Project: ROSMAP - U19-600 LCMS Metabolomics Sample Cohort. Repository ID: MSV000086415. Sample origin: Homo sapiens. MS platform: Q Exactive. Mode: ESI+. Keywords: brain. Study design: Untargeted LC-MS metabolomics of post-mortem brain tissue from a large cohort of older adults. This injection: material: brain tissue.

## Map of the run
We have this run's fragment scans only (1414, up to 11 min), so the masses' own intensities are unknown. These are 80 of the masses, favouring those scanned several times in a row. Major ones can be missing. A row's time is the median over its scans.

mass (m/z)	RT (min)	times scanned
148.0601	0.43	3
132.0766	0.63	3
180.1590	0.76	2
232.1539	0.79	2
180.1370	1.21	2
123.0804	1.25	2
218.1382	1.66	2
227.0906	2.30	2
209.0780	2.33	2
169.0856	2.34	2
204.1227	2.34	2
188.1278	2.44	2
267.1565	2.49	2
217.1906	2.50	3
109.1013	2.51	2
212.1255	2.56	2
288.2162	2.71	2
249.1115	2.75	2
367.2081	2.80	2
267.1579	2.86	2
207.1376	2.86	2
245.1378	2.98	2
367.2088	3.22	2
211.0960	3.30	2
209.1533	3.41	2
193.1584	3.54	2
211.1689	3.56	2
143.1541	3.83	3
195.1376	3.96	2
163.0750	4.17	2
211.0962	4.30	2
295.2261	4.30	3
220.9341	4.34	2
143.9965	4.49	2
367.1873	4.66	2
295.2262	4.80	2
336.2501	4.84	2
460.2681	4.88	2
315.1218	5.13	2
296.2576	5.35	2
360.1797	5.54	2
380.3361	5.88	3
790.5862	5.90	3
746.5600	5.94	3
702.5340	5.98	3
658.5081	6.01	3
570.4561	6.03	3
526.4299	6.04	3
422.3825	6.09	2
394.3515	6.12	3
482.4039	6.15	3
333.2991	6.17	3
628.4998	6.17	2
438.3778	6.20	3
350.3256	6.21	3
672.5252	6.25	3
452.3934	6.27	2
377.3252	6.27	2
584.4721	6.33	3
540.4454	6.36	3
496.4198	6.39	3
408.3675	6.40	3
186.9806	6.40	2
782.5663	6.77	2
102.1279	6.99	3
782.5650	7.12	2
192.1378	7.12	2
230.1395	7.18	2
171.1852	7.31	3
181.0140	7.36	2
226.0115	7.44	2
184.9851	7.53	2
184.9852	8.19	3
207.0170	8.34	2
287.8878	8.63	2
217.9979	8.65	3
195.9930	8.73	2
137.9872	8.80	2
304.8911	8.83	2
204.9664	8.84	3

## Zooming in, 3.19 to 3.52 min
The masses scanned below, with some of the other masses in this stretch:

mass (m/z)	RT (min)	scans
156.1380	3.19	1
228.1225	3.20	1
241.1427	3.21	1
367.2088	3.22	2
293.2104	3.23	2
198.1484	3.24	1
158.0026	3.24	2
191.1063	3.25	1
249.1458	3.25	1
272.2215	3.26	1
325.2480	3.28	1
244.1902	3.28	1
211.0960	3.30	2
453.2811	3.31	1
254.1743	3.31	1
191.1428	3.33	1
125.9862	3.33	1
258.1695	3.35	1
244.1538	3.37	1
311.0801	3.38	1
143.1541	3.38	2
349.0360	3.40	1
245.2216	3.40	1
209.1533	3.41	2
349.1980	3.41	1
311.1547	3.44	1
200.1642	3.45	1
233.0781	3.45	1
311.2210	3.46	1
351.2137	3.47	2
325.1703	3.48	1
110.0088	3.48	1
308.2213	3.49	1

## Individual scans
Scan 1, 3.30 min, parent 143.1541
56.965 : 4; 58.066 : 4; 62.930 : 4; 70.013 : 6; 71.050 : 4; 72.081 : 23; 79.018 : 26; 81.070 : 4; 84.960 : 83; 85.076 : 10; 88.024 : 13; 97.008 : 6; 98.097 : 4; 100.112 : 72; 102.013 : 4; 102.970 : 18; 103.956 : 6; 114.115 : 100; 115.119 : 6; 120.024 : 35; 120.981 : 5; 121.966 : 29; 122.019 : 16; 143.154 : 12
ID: C8H19N2+; most likely C8H18N2 as [M+H]+. No structure assigned. Some main peaks are unassigned, so the spectrum may be mixed.

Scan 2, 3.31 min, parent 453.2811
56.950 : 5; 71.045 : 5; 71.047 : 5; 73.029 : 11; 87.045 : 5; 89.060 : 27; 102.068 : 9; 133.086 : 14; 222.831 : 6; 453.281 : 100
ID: Fragments with one fitting formula: 133.086 C6H13O3+, 89.060 C4H9O2+. Commonly read as 133.086 (polyethylene glycol unit), 89.060 (polyethylene glycol unit), though other structures fit.

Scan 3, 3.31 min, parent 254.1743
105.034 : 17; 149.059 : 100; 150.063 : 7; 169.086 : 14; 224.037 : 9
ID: C14H24NO3+; most likely C14H20O3 as [M+NH4]+. No structure assigned. Some main peaks are unassigned, so the spectrum may be mixed.

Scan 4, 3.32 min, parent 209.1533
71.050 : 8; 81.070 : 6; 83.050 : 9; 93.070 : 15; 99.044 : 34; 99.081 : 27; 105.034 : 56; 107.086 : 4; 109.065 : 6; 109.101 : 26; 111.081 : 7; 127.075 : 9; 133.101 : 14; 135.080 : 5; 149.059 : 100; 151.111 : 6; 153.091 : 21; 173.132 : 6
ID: C13H21O2+; most likely C13H20O2 as [M+H]+. No structure assigned.
Peaks:
71.050 C4H7O+
81.070 C6H9+
83.050 C5H7O+
93.070 C7H9+
99.044 C5H7O2+
99.081 C6H11O+
105.034 C7H5O+
107.086 C8H11+
109.065 C7H9O+
109.101 C8H13+
111.081 C7H11O+ (loss of C6H10O)
127.075 C7H11O2+ (loss of C6H10)
133.101 C10H13+ (loss of C3H8O2)
135.080 C9H11O+ (loss of C4H10O)
151.111 C10H15O+ (loss of C3H6O)
153.091 C9H13O2+ (loss of C4H8)
173.132 C13H17+ (loss of 2 H2O)

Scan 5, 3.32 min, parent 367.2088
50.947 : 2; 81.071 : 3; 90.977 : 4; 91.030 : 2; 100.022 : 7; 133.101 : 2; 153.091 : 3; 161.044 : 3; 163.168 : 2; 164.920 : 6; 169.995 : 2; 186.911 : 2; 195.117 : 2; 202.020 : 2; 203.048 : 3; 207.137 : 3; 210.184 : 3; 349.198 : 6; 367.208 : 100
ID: Ion formula probably C18H32NaO6+. This scan alone may not settle the call.

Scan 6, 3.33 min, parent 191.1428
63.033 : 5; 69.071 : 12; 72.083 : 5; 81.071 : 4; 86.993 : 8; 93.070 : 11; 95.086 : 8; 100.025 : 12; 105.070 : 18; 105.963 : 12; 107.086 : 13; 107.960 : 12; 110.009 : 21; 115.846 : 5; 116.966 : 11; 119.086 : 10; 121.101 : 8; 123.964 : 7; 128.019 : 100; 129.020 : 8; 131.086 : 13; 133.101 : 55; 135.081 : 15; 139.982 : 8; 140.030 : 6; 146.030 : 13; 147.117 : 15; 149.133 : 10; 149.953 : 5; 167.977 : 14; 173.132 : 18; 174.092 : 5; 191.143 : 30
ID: Comes out with scan 4, and the two masses fit one molecule, C13H20O2, as [M+H]+ there and [M+H-H2O]+ here. That would make the ion C13H19O+.

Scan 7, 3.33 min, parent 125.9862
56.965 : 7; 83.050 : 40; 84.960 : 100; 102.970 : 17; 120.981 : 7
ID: Likely inorganic or metal-containing ion. This scan alone may not settle the call.

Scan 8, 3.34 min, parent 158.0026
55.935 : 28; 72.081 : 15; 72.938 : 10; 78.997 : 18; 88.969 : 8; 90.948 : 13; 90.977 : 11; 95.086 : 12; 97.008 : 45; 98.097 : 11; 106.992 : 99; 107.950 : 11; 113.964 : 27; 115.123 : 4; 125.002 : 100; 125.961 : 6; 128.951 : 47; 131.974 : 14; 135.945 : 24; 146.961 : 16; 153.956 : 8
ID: No annotation.

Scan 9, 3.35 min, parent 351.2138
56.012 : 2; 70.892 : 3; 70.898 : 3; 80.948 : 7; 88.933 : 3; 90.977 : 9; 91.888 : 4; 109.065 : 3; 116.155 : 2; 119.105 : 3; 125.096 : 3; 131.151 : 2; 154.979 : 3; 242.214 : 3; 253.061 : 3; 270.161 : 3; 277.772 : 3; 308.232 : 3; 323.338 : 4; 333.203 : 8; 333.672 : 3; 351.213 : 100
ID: Ion formula probably C18H32NaO5+. Another ion of the same compound would help confirm this.

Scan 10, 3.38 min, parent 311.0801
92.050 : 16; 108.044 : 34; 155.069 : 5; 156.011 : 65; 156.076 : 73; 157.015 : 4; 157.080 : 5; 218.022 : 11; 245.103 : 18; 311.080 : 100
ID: Sulfadimethoxine, C12H14N4O4S, [M+H]+, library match (level 2). SMILES COc1cc(NS(=O)(=O)c2ccc(N)cc2)nc(OC)n1 Ambiguous: Sulfadoxine (COc1ncnc(NS(=O)(=O)c2ccc(N)cc2)c1OC) fits too.
Peaks:
92.050 C6H6N+
108.044 C6H6NO+
156.011 C6H6NO2S+
156.076 C6H10N3O2+
218.022 C6H8N3O4S+ (loss of C6H7N)
245.103 C12H13N4O2+ (loss of H2O2S)
311.080 precursor

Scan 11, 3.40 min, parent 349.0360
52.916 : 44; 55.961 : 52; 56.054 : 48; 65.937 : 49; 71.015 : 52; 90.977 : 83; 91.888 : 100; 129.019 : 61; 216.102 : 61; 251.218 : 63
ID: Appears at about the same time as scan 10, and together they fit one molecule, C12H14N4O4S, as [M+H]+ there and [M+K]+ here. That would make the ion C12H14KN4O4S+.

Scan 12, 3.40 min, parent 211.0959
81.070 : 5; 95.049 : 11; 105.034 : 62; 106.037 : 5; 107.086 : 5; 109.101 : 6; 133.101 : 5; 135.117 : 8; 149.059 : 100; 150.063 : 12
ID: Likely 2-(2-Hydroxyethoxy)ethyl benzoate, O=C(OCCOCCO)c1ccccc1 (C11H14O4, [M+H]+).
Ranked candidates for C11H14O4 [M+H]+:
2-(2-Hydroxyethoxy)ethyl benzoate, O=C(OCCOCCO)c1ccccc1, p=0.73
none of these, p=0.27
Peaks:
81.070 C6H9+
95.049 C6H7O+
105.034 C7H5O+ benzoyl
107.086 C8H11+
109.101 C8H13+
133.101 C10H13+ (loss of CH2O4)
149.059 C9H9O2+ (loss of C2H6O2)

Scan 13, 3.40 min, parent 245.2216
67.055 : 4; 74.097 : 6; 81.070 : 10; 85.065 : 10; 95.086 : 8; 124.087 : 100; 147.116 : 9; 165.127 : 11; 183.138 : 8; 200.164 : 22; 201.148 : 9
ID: Mass differences fit C2H7N to 200.164. Fragments with one fitting formula: 85.065 C5H9O+, 74.097 C4H12N+.

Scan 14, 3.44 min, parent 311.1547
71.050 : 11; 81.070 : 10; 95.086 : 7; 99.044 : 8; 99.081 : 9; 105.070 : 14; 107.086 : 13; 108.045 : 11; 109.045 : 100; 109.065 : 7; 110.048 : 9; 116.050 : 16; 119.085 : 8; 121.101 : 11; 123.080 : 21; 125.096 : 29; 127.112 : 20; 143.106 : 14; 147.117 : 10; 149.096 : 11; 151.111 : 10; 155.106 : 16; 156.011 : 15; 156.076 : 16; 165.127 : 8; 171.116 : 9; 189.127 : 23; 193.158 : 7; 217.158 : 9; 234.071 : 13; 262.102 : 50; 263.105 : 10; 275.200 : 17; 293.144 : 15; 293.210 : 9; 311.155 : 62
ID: [M+H]+ of C19H19FN2O; best candidate, uncertain: N-desmethyl-citalopram, CNCCCC1(c2ccc(F)cc2)OCc2cc(C#N)ccc21.
Ranked candidates for C19H19FN2O [M+H]+:
N-desmethyl-citalopram, CNCCCC1(c2ccc(F)cc2)OCc2cc(C#N)ccc21, p=0.58
[C-]#[N+]c1ccc2c(c1)COC2(CCCNC)c1ccc(F)cc1, p=0.27
none of these, p=0.15
Peaks:
71.050 C4H7O+
81.070 C6H9+
95.086 C7H11+
99.081 C6H11O+
108.045 C6H6NO+
109.045 C7H6F+
109.065 C7H9O+
116.050 C8H6N+
119.085 C9H11+
121.101 C9H13+
123.080 C8H11O+
125.096 C8H13O+
127.112 C8H15O+
147.117 C11H15+
149.096 C10H13O+
151.111 C10H15O+
165.127 C11H17O+
171.116 C13H15+
189.127 C13H17O+
234.071 C16H9FN+
262.102 C18H13FN+
293.144 C19H18FN2+ (loss of H2O)
311.155 precursor

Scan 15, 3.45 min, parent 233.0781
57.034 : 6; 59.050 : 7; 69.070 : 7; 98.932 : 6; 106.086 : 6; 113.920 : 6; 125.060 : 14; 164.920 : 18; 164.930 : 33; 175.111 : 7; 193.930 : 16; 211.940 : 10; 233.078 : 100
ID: The ion is C11H14NaO4+. This scan alone may not settle the call.

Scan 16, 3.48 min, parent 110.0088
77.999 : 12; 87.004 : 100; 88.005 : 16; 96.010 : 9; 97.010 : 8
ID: Probably not a sample metabolite as such: magnesium adduct ion, MgC3H4NO2+.

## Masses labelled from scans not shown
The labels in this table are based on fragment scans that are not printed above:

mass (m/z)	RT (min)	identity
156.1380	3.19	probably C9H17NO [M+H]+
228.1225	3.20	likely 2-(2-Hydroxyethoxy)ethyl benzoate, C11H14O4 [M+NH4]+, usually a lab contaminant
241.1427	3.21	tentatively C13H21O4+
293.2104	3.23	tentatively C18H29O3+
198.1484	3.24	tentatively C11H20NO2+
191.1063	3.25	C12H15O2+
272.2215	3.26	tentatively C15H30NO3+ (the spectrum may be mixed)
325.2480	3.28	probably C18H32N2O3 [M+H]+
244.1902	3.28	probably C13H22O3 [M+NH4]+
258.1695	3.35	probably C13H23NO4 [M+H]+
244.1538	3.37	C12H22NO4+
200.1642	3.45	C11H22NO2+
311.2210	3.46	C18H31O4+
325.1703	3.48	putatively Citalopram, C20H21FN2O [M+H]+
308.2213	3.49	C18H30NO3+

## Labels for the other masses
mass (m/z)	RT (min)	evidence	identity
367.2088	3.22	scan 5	tentatively C18H32NaO6+
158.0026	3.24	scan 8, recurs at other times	not assigned (perhaps background, or a peak's tail)
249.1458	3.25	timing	probably [M+Na]+ of the molecule that gives 244.1902 (C13H22O3)
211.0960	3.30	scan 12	likely 2-(2-Hydroxyethoxy)ethyl benzoate, C11H14O4 [M+H]+, usually a lab contaminant
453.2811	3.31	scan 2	not assigned
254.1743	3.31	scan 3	probably C14H20O3 [M+NH4]+ (the spectrum may be mixed)
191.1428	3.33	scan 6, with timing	probably [M+H-H2O]+ of the molecule that gives 209.1533 (C13H20O2)
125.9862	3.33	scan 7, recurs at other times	probably an inorganic or metal-containing ion (perhaps background, or a peak's tail)
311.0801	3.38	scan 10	putatively Sulfadimethoxine or an isomer, C12H14N4O4S [M+H]+, often an added standard
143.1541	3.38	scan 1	probably C8H18N2 [M+H]+ (the spectrum may be mixed)
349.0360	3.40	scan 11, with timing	probably [M+K]+ of the molecule that gives 311.0801 (putatively Sulfadimethoxine or an isomer), often an added standard
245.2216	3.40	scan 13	not assigned
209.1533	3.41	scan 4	probably C13H20O2 [M+H]+
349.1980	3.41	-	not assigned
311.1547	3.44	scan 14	tentatively N-desmethyl-citalopram, C19H19FN2O [M+H]+
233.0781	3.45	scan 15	probably C11H14NaO4+
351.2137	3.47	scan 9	tentatively C18H32NaO5+
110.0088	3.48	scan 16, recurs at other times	probably a magnesium adduct ion (perhaps background, or a peak's tail)

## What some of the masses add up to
- At 3.28 min, 2 masses probably come from one molecule, C13H22O3: 244.1902 [M+NH4]+ and 249.1458 [M+Na]+.
- At 3.38 min, 2 masses probably come from one molecule, putatively Sulfadimethoxine or an isomer (C12H14N4O4S), often an added standard: 311.0801 [M+H]+ and 349.0360 [M+K]+.
- At 3.41 min, 2 masses probably come from one molecule, C13H20O2: 209.1533 [M+H]+ and 191.1428 [M+H-H2O]+.